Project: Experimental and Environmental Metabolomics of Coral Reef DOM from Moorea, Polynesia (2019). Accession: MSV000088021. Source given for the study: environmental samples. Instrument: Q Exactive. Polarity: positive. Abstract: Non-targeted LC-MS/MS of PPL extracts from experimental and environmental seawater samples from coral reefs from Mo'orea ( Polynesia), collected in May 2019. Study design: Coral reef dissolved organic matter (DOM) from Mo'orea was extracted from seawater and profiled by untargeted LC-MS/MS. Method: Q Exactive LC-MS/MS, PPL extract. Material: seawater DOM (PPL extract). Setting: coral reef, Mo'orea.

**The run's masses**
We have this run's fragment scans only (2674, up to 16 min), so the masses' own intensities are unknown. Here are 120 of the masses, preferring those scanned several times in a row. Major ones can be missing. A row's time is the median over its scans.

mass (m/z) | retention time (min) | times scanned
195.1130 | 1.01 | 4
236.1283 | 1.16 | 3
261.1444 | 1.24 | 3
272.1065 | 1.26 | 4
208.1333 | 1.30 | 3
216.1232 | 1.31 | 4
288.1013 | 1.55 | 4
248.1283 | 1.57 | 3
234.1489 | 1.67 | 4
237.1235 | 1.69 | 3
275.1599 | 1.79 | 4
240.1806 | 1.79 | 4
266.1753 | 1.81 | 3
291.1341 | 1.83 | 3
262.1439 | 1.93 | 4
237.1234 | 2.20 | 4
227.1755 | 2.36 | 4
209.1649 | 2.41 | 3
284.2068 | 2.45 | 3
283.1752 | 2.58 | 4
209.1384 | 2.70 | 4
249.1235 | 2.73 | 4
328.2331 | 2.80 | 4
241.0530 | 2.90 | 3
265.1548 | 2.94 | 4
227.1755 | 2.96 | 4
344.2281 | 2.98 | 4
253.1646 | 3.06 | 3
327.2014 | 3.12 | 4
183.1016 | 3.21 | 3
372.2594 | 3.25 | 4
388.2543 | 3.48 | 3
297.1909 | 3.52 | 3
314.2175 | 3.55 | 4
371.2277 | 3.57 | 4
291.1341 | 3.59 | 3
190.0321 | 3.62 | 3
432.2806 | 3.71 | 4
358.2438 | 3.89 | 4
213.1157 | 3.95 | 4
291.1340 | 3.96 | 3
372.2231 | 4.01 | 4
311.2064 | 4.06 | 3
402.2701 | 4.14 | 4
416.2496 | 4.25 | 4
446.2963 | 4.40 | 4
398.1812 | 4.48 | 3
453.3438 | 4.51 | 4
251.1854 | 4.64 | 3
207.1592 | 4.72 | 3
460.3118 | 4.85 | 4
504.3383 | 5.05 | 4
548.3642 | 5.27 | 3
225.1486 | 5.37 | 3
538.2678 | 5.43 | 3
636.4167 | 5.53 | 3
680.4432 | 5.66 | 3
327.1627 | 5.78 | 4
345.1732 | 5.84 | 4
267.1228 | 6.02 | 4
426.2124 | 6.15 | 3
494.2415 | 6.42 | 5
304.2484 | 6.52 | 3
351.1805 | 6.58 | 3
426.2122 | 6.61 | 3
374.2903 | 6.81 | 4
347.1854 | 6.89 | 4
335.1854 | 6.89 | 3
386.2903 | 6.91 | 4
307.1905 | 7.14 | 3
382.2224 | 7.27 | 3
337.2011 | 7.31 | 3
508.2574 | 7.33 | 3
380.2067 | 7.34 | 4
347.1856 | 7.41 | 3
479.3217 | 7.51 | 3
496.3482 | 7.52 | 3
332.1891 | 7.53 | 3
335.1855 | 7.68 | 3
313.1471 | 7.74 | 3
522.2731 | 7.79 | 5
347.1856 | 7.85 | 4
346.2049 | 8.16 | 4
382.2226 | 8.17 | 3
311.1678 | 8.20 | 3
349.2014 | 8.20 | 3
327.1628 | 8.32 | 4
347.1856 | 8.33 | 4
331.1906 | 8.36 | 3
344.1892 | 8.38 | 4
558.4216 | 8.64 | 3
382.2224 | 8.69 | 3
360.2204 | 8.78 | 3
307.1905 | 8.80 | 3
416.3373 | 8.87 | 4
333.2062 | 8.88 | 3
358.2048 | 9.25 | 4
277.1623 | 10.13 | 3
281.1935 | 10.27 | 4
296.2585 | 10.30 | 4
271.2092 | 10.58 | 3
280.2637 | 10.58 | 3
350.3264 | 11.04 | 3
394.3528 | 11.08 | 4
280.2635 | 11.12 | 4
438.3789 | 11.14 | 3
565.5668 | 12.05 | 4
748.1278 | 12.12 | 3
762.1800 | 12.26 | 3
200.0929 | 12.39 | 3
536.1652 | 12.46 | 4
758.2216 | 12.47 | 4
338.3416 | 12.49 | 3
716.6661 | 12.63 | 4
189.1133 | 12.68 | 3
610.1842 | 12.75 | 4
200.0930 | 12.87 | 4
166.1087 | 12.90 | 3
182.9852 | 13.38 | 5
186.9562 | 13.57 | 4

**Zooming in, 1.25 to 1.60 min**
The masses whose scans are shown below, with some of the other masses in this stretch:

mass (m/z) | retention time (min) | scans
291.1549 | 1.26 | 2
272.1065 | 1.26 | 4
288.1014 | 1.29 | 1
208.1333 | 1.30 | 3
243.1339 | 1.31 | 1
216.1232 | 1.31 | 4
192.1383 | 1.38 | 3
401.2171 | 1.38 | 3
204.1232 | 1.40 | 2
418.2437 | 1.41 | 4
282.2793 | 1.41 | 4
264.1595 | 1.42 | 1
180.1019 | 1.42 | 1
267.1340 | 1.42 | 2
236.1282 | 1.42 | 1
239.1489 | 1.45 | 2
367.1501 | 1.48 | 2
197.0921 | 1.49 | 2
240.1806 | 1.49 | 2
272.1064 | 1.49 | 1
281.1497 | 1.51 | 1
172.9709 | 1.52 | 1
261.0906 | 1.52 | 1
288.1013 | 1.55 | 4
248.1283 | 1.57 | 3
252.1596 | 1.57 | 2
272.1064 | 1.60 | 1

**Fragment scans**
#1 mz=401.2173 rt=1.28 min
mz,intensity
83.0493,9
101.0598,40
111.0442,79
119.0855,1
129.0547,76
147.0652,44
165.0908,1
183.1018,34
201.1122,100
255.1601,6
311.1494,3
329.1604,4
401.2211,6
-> The ion is C20H33O8+. (p = 1.00). Class: Carboxylic acids and derivatives.
Assigned peaks:
- 83.0493 = C5H7O+
- 101.0598 = C5H9O2+
- 111.0442 = C6H7O2+
- 129.0547 = C6H9O3+
- 147.0652 = C6H11O4+
- 183.1018 = C10H15O3+
- 201.1122 = C10H17O4+
- 255.1601 = C14H23O4+
- 329.1604 = C16H25O7+ (C4H8O lost)
- 401.2211 = C20H33O8+ (precursor)

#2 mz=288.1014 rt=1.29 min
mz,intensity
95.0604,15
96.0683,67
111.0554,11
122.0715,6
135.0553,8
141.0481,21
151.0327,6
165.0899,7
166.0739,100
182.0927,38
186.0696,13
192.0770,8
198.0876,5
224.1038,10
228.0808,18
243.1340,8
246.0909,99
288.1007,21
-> Ion C11H18N3O4S+, likely [M+H]+ of C11H17N3O4S; structure open. (p = 0.87). Class: Carboxylic acids and derivatives.
Assigned peaks:
- 95.0604 = C5H7N2+
- 111.0554 = C5H7N2O+
- 122.0715 = C6H8N3+
- 135.0553 = C7H7N2O+
- 141.0481 = C6H9N2S+
- 151.0327 = C7H7N2S+
- 166.0739 = C8H10N2O2+•
- 182.0927 = C8H12N3O2+
- 186.0696 = C7H12N3OS+
- 192.0770 = C9H10N3O2+
- 198.0876 = C8H12N3O3+ (C3H6OS lost)
- 224.1038 = C10H14N3O3+ (CH4OS lost)
- 228.0808 = C9H14N3O2S+ (C2H4O2 lost)
- 246.0909 = C9H16N3O3S+ (C2H2O lost)
- 288.1007 = C11H18N3O4S+ (precursor)

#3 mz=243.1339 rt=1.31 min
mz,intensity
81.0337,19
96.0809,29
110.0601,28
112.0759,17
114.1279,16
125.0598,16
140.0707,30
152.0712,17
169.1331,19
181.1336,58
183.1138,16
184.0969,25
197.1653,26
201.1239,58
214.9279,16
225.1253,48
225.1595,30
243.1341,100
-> The ion is C11H19N2O4+. (p = 0.99).
Assigned peaks:
- 81.0337 = C5H5O+
- 96.0809 = C6H10N+
- 110.0601 = C6H8NO+
- 112.0759 = C6H10NO+
- 114.1279 = C7H16N+
- 125.0598 = C7H9O2+
- 140.0707 = C7H10NO2+
- 152.0712 = C8H10NO2+ (C3H9NO2 lost)
- 169.1331 = C9H17N2O+ (C2H2O3 lost)
- 181.1336 = C10H17N2O+ (CH2O3 lost)
- 183.1138 = C9H15N2O2+ (C2H4O2 lost)
- 184.0969 = C9H14NO3+ (C2H5NO lost)
- 201.1239 = C9H17N2O3+ (C2H2O lost)
- 243.1341 = C11H19N2O4+ (precursor)

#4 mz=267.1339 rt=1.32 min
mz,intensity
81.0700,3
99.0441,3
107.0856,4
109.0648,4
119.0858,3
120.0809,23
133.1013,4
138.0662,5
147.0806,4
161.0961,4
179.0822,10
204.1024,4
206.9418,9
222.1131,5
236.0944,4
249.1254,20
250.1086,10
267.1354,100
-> Tentative composition C13H19N2O4+. (p = 0.75).
Assigned peaks:
- 81.0700 = C6H9+
- 99.0441 = C5H7O2+
- 107.0856 = C8H11+
- 109.0648 = C7H9O+
- 119.0858 = C9H11+
- 120.0809 = C8H10N+
- 133.1013 = C10H13+
- 147.0806 = C10H11O+
- 161.0961 = C11H13O+
- 179.0822 = C9H11N2O2+ (C4H8O2 lost)
- 204.1024 = C12H14NO2+ (CH5NO2 lost)
- 222.1131 = C12H16NO3+ (CH3NO lost)
- 250.1086 = C13H16NO4+ (NH3 lost)
- 267.1354 = C13H19N2O4+ (precursor)

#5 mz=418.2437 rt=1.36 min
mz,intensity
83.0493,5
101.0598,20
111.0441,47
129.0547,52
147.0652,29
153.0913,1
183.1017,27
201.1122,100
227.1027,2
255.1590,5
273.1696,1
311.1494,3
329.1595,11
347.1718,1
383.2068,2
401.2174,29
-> Level 3: C20H32O8 | [M+NH4]+ | (AA-BD)2 cylic or isomer | O=C1CCCCC(=O)OCCCCOC(=O)CCCCC(=O)OCCCCO1.
Assigned peaks:
- 83.0493 = C5H7O+
- 101.0598 = C5H9O2+
- 111.0441 = C6H7O2+
- 129.0547 = C6H9O3+
- 147.0652 = C6H11O4+
- 183.1017 = C10H15O3+
- 201.1122 = C10H17O4+
- 255.1590 = C14H23O4+
- 401.2174 = C20H33O8+ (NH3 lost)

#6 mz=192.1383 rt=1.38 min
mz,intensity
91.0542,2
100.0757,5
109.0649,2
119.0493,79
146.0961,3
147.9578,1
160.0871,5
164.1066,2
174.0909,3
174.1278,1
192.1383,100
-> The ion is C12H18NO+. (p = 1.00). Class: Benzene and substituted derivatives.
Assigned peaks:
- 100.0757 = C5H10NO+ (C7H8 lost)
- 119.0493 = C8H7O+ (C4H11N lost)
- 192.1383 = C12H18NO+ (precursor)

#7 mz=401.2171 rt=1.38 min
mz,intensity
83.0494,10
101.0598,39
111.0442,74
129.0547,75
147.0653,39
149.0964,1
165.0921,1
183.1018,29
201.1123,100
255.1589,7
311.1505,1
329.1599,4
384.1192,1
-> The ion is C20H33O8+. (p = 1.00).
Assigned peaks:
- 83.0494 = C5H7O+
- 101.0598 = C5H9O2+
- 111.0442 = C6H7O2+
- 129.0547 = C6H9O3+
- 147.0653 = C6H11O4+
- 183.1018 = C10H15O3+
- 201.1123 = C10H17O4+
- 255.1589 = C14H23O4+

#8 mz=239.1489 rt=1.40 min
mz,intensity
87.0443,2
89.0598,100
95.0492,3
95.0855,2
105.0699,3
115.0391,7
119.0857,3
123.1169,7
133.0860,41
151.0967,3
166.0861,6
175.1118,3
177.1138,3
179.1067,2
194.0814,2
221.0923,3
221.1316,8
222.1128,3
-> Ion C10H23O6+, likely [M+H]+ of C10H22O6; structure open. (p = 0.96).
Assigned peaks:
- 89.0598 = C4H9O2+
- 115.0391 = C5H7O3+
- 123.1169 = C9H15+
- 133.0860 = C6H13O3+

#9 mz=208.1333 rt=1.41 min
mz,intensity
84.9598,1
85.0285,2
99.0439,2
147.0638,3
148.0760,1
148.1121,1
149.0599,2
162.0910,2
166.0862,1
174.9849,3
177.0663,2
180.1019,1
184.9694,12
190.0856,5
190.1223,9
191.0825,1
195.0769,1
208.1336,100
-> The ion is C12H18NO2+.

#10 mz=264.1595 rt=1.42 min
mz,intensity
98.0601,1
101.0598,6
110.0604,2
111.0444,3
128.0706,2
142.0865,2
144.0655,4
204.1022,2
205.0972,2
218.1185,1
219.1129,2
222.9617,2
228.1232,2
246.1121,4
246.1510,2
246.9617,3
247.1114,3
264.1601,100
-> Ion C15H22NO3+, likely [M+H]+ of C15H21NO3; structure open. (p = 0.84).
Assigned peaks:
- 98.0601 = C5H8NO+
- 101.0598 = C5H9O2+
- 110.0604 = C6H8NO+
- 111.0444 = C6H7O2+
- 128.0706 = C6H10NO2+
- 142.0865 = C7H12NO2+
- 144.0655 = C6H10NO3+
- 204.1022 = C12H14NO2+ (C3H8O lost)
- 218.1185 = C13H16NO2+ (C2H6O lost)
- 264.1601 = C15H22NO3+ (precursor)

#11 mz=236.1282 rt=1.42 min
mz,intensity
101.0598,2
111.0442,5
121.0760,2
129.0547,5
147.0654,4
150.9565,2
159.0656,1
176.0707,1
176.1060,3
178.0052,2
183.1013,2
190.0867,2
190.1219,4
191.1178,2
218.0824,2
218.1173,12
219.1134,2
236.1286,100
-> The ion is C13H18NO3+. A better scan would help confirm this. (p = 0.97).
Assigned peaks:
- 101.0598 = C5H9O2+
- 111.0442 = C6H7O2+
- 129.0547 = C6H9O3+
- 176.0707 = C10H10NO2+ (C3H8O lost)
- 183.1013 = C10H15O3+ (C3H3N lost)
- 190.0867 = C11H12NO2+ (C2H6O lost)
- 190.1219 = C12H16NO+ (CH2O2 lost)
- 218.1173 = C13H16NO2+ (H2O lost)
- 236.1286 = C13H18NO3+ (precursor)

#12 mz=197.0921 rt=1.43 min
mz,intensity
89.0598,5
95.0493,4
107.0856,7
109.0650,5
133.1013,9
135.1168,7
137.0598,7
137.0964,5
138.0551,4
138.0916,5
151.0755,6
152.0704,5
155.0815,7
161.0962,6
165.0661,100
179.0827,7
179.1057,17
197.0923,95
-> The ion is C9H13N2O3+. May be an in-source fragment. (p = 0.90).
Assigned peaks:
- 89.0598 = C4H9O2+
- 95.0493 = C6H7O+
- 107.0856 = C8H11+ (CH2N2O3 lost)
- 109.0650 = C7H9O+ (C2H4N2O2 lost)
- 137.0598 = C8H9O2+ (CH4N2O lost)
- 138.0551 = C7H8NO2+ (C2H5NO lost)
- 138.0916 = C8H12NO+ (CHNO2 lost)
- 152.0704 = C8H10NO2+ (CH3NO lost)
- 155.0815 = C7H11N2O2+ (C2H2O lost)
- 165.0661 = C8H9N2O2+ (CH4O lost)
- 197.0923 = C9H13N2O3+ (precursor)

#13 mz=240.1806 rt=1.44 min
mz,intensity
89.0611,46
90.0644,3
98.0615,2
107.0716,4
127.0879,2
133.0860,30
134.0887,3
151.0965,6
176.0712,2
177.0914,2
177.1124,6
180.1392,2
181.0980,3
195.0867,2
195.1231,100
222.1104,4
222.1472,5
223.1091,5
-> Ion C10H26NO5+, likely [M+NH4]+ of C10H22O5; structure open. A better scan would help confirm this. (p = 0.85).
Assigned peaks:
- 151.0965 = C6H15O4+ (C4H11NO lost)
- 177.1124 = C8H17O4+
- 195.1231 = C8H19O5+ (C2H7N lost)

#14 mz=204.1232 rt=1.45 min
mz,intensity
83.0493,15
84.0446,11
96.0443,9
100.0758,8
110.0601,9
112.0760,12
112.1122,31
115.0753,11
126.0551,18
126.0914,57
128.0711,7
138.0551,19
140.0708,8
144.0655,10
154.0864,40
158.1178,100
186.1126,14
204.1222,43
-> The ion is C9H18NO4+. (p = 1.00). Class: Carboxylic acids and derivatives.
Assigned peaks:
- 83.0493 = C5H7O+
- 84.0446 = C4H6NO+
- 96.0443 = C5H6NO+
- 100.0758 = C5H10NO+
- 110.0601 = C6H8NO+
- 112.0760 = C6H10NO+ (C3H8O3 lost)
- 112.1122 = C7H14N+ (C2H4O4 lost)
- 115.0753 = C6H11O2+ (C3H7NO2 lost)
- 126.0551 = C6H8NO2+
- 126.0914 = C7H12NO+ (C2H6O3 lost)
- 128.0711 = C6H10NO2+ (C3H8O2 lost)
- 138.0551 = C7H8NO2+
- 140.0708 = C7H10NO2+
- 144.0655 = C6H10NO3+ (C3H8O lost)
- 154.0864 = C8H12NO2+
- 158.1178 = C8H16NO2+ (CH2O2 lost)
- 186.1126 = C9H16NO3+ (H2O lost)
- 204.1222 = C9H18NO4+ (precursor)

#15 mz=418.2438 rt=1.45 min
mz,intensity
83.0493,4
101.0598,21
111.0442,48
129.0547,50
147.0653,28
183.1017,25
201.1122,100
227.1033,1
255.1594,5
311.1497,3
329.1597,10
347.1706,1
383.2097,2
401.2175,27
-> Formula C20H32O8, ion [M+NH4]+. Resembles (AA-BD)2 cylic (O=C1CCCCC(=O)OCCCCOC(=O)CCCCC(=O)OCCCCO1) but not peak for peak; possibly an isomer.
Assigned peaks:
- 83.0493 = C5H7O+
- 101.0598 = C5H9O2+
- 111.0442 = C6H7O2+
- 129.0547 = C6H9O3+
- 147.0653 = C6H11O4+
- 183.1017 = C10H15O3+
- 201.1122 = C10H17O4+
- 255.1594 = C14H23O4+
- 401.2175 = C20H33O8+ (NH3 lost)

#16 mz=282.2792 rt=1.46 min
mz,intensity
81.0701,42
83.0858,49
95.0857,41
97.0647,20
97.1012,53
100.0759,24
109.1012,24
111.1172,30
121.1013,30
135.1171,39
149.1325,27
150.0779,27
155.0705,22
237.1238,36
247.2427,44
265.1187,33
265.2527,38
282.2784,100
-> Tentatively the lipid FA 18:1 amide (C18H35NO, [M+H]+). (p = 0.61).
Assigned peaks:
- 81.0701 = C6H9+
- 83.0858 = C6H11+
- 95.0857 = C7H11+
- 97.0647 = C6H9O+
- 97.1012 = C7H13+
- 100.0759 = C5H10NO+
- 109.1012 = C8H13+
- 111.1172 = C8H15+
- 135.1171 = C10H15+
- 149.1325 = C11H17+
- 247.2427 = C18H31+ (H2O + NH3 lost)
- 265.2527 = C18H33O+ (NH3 lost)
- 282.2784 = C18H36NO+ (precursor)

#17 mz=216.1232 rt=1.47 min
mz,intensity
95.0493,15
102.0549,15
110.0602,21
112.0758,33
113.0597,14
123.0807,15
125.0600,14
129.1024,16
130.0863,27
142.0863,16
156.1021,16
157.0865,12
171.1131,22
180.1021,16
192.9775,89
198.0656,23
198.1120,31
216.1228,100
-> Ion C10H18NO4+, likely [M+H]+ of C10H17NO4; structure open. (p = 0.76).
Assigned peaks:
- 95.0493 = C6H7O+
- 102.0549 = C4H8NO2+
- 110.0602 = C6H8NO+
- 112.0758 = C6H10NO+
- 113.0597 = C6H9O2+
- 123.0807 = C8H11O+ (C2H7NO3 lost)
- 125.0600 = C7H9O2+ (C3H9NO2 lost)
- 130.0863 = C6H12NO2+ (C4H6O2 lost)
- 142.0863 = C7H12NO2+ (C3H6O2 lost)
- 156.1021 = C8H14NO2+ (C2H4O2 lost)
- 157.0865 = C8H13O3+ (C2H5NO lost)
- 180.1021 = C10H14NO2+ (2 H2O lost)
- 198.1120 = C10H16NO3+ (H2O lost)
- 216.1228 = C10H18NO4+ (precursor)

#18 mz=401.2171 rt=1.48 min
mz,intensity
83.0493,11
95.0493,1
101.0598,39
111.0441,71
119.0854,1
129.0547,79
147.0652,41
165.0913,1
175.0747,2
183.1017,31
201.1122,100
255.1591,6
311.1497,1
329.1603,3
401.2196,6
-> The ion is C20H33O8+. (p = 1.00).
Assigned peaks:
- 83.0493 = C5H7O+
- 101.0598 = C5H9O2+
- 111.0441 = C6H7O2+
- 129.0547 = C6H9O3+
- 147.0652 = C6H11O4+
- 183.1017 = C10H15O3+
- 201.1122 = C10H17O4+
- 255.1591 = C14H23O4+
- 401.2196 = C20H33O8+ (precursor)

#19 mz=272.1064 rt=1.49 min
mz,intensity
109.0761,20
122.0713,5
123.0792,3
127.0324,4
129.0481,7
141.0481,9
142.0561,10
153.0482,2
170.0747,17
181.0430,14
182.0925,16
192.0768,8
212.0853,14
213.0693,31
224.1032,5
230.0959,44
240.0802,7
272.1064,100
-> Ion C11H18N3O3S+, likely [M+H]+ of C11H17N3O3S; structure open. (p = 0.99).
Assigned peaks:
- 109.0761 = C6H9N2+
- 122.0713 = C6H8N3+
- 127.0324 = C5H7N2S+
- 129.0481 = C5H9N2S+
- 141.0481 = C6H9N2S+
- 153.0482 = C7H9N2S+
- 170.0747 = C7H12N3S+
- 181.0430 = C8H9N2OS+ (C3H9NO2 lost)
- 182.0925 = C8H12N3O2+ (C3H6OS lost)
- 192.0768 = C9H10N3O2+
- 212.0853 = C9H14N3OS+ (C2H4O2 lost)
- 213.0693 = C9H13N2O2S+ (C2H5NO lost)
- 224.1032 = C10H14N3O3+ (CH4S lost)
- 230.0959 = C9H16N3O2S+ (C2H2O lost)
- 240.0802 = C10H14N3O2S+ (CH4O lost)
- 272.1064 = C11H18N3O3S+ (precursor)
Chance of each structure for C11H17N3O3S [M+H]+:
- COC(=O)C(Cc1c(SC)ncn1C)NC(C)=O (in silico) (0.11)
- none of these (0.89)

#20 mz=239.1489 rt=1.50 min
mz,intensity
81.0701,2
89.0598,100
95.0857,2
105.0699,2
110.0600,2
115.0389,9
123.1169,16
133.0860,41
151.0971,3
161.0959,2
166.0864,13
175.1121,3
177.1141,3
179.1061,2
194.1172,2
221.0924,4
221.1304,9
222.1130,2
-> Likely pentaethylene glycol, OCCOCCOCCOCCOCCO (C10H22O6, [M+H]+). (p = 0.82).
Assigned peaks:
- 89.0598 = C4H9O2+ (*CCOCCO)
- 115.0389 = C5H7O3+
- 123.1169 = C9H15+
- 133.0860 = C6H13O3+ (*CCOCCOCCO)
Chance of each structure for C10H22O6 [M+H]+:
- pentaethylene glycol, OCCOCCOCCOCCOCCO (0.82)
- none of these (0.18)

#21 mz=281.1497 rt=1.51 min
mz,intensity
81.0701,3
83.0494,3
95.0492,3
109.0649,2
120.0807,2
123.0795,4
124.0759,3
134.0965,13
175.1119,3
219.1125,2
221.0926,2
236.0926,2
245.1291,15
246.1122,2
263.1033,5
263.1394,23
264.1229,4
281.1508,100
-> The ion is C14H21N2O4+. (p = 0.95).
Assigned peaks:
- 81.0701 = C6H9+
- 83.0494 = C5H7O+
- 95.0492 = C6H7O+
- 109.0649 = C7H9O+
- 120.0807 = C8H10N+
- 124.0759 = C7H10NO+
- 134.0965 = C9H12N+
- 175.1119 = C12H15O+
- 219.1125 = C12H15N2O2+ (C2H6O2 lost)
- 221.0926 = C11H13N2O3+ (C3H8O lost)
- 236.0926 = C12H14NO4+ (C2H7N lost)
- 245.1291 = C14H17N2O2+ (2 H2O lost)
- 246.1122 = C14H16NO3+ (H2O + NH3 lost)
- 263.1394 = C14H19N2O3+ (H2O lost)
- 264.1229 = C14H18NO4+ (NH3 lost)
- 281.1508 = C14H21N2O4+ (precursor)

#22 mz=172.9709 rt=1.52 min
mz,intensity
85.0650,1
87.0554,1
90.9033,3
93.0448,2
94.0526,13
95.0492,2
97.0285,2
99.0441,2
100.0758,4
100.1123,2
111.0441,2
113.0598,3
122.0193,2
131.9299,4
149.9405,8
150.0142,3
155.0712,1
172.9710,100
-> Tentative composition C5H6BrN2+.

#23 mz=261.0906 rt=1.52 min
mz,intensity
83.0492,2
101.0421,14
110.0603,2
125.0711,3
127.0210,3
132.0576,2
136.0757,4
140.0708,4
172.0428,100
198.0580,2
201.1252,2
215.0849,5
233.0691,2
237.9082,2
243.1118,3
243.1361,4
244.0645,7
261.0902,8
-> Ion C10H17N2O4S+, likely [M+H]+ of C10H16N2O4S; structure open. (p = 0.90).
Assigned peaks:
- 101.0421 = C5H9S+
- 140.0708 = C7H10NO2+
- 172.0428 = C7H10NO2S+ (C3H7NO2 lost)
- 215.0849 = C9H15N2O2S+ (CH2O2 lost)
- 244.0645 = C10H14NO4S+ (NH3 lost)
- 261.0902 = C10H17N2O4S+ (precursor)

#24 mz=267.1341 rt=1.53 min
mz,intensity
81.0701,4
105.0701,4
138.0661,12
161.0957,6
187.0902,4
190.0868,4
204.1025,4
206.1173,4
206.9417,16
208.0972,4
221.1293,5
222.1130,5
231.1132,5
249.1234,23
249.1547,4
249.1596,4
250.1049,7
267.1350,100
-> Tentative composition C13H19N2O4+. (p = 0.65).
Assigned peaks:
- 81.0701 = C6H9+
- 105.0701 = C8H9+
- 161.0957 = C11H13O+
- 190.0868 = C11H12NO2+ (C2H7NO2 lost)
- 204.1025 = C12H14NO2+ (CH5NO2 lost)
- 206.1173 = C12H16NO2+ (CH3NO2 lost)
- 208.0972 = C11H14NO3+ (C2H5NO lost)
- 221.1293 = C12H17N2O2+ (CH2O2 lost)
- 222.1130 = C12H16NO3+ (CH3NO lost)
- 231.1132 = C13H15N2O2+ (2 H2O lost)
- 249.1234 = C13H17N2O3+ (H2O lost)
- 267.1350 = C13H19N2O4+ (precursor)

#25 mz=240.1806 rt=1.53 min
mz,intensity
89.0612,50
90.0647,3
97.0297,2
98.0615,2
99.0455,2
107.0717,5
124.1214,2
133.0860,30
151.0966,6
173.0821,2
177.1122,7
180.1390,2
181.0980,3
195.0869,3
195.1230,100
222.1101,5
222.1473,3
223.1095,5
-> Ion C10H26NO5+, likely [M+NH4]+ of C10H22O5; structure open. A better scan would help confirm this. (p = 0.85).
Assigned peaks:
- 151.0966 = C6H15O4+ (C4H11NO lost)
- 177.1122 = C8H17O4+
- 195.1230 = C8H19O5+ (C2H7N lost)

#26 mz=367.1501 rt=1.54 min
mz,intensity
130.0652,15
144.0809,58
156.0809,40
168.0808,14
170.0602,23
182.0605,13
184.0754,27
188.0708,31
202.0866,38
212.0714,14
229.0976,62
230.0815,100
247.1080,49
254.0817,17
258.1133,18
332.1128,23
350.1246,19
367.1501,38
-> [M+H]+ of C17H22N2O7; probably 1-beta-D-Glucopyranosyl-L-tryptophan, NC(Cc1cn(C2OC(CO)C(O)C(O)C2O)c2ccccc12)C(=O)O or a near isomer. (p = 0.75).
Assigned peaks:
- 130.0652 = C9H8N+
- 144.0809 = C10H10N+
- 156.0809 = C11H10N+
- 168.0808 = C12H10N+
- 170.0602 = C11H8NO+
- 182.0605 = C12H8NO+
- 184.0754 = C12H10NO+
- 188.0708 = C11H10NO2+
- 202.0866 = C12H12NO2+
- 229.0976 = C13H13N2O2+
- 230.0815 = C13H12NO3+
- 247.1080 = C13H15N2O3+
- 254.0817 = C15H12NO3+
- 258.1133 = C15H16NO3+
- 332.1128 = C17H18NO6+ (H2O + NH3 lost)
- 350.1246 = C17H20NO7+ (NH3 lost)
- 367.1501 = C17H23N2O7+ (precursor)

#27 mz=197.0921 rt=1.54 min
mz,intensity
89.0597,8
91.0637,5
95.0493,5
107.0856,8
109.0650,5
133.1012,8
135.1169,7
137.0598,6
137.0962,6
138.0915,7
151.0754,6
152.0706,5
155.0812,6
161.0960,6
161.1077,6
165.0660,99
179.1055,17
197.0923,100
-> Tentative composition C9H13N2O3+. This spectrum alone may not be enough to confirm it. (p = 0.83).
Assigned peaks:
- 89.0597 = C4H9O2+
- 95.0493 = C6H7O+
- 107.0856 = C8H11+ (CH2N2O3 lost)
- 109.0650 = C7H9O+ (C2H4N2O2 lost)
- 137.0598 = C8H9O2+ (CH4N2O lost)
- 138.0915 = C8H12NO+ (CHNO2 lost)
- 152.0706 = C8H10NO2+ (CH3NO lost)
- 155.0812 = C7H11N2O2+ (C2H2O lost)
- 165.0660 = C8H9N2O2+ (CH4O lost)
- 197.0923 = C9H13N2O3+ (precursor)

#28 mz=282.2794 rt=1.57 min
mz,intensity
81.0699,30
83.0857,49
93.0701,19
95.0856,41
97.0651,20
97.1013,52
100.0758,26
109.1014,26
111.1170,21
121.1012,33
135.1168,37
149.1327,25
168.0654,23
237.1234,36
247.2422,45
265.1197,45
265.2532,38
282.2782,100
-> The ion is C18H36NO+. (p = 1.00).
Assigned peaks:
- 81.0699 = C6H9+
- 83.0857 = C6H11+
- 93.0701 = C7H9+
- 95.0856 = C7H11+
- 97.0651 = C6H9O+
- 97.1013 = C7H13+
- 100.0758 = C5H10NO+
- 109.1014 = C8H13+
- 111.1170 = C8H15+
- 135.1168 = C10H15+
- 149.1327 = C11H17+
- 247.2422 = C18H31+ (H2O + NH3 lost)
- 265.2532 = C18H33O+ (NH3 lost)
- 282.2782 = C18H36NO+ (precursor)

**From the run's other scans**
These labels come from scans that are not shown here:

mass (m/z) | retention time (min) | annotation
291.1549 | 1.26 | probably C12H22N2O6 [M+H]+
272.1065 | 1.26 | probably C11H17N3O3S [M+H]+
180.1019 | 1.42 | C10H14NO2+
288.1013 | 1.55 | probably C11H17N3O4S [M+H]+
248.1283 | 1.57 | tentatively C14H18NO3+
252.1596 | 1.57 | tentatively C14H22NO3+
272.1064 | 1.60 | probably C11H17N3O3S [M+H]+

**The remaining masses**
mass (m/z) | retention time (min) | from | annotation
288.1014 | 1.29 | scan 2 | probably C11H17N3O4S [M+H]+
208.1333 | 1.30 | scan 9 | probably C12H18NO2+
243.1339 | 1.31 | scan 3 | C11H19N2O4+
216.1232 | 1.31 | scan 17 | probably C10H17NO4 [M+H]+
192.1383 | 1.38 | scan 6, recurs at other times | C12H18NO+ (perhaps background, or a peak's tail)
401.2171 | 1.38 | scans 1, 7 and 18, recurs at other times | C20H33O8+ (perhaps background, or a peak's tail)
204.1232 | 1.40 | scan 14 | C9H18NO4+
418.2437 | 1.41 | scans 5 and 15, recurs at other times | tentatively (AA-BD)2 cylic or an isomer, C20H32O8 [M+NH4]+, usually a lab contaminant (perhaps background, or a peak's tail)
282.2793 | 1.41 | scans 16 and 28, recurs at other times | tentatively FA 18:1 amide, C18H35NO [M+H]+, usually a lab contaminant (perhaps background, or a peak's tail)
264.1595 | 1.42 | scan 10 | probably C15H21NO3 [M+H]+
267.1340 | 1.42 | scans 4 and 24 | tentatively C13H19N2O4+
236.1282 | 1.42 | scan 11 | probably C13H18NO3+
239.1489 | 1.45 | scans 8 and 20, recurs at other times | likely pentaethylene glycol, C10H22O6 [M+H]+, usually a lab contaminant (perhaps background, or a peak's tail)
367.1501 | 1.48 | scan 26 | likely 1-beta-D-Glucopyranosyl-L-tryptophan or an isomer, C17H22N2O7 [M+H]+
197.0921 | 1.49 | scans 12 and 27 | probably C9H13N2O3+
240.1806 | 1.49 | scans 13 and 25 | probably C10H22O5 [M+NH4]+
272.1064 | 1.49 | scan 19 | probably C11H17N3O3S [M+H]+
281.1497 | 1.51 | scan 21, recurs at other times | C14H21N2O4+ (perhaps background, or a peak's tail)
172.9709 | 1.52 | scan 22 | tentatively C5H6BrN2+
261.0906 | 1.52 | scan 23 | probably C10H16N2O4S [M+H]+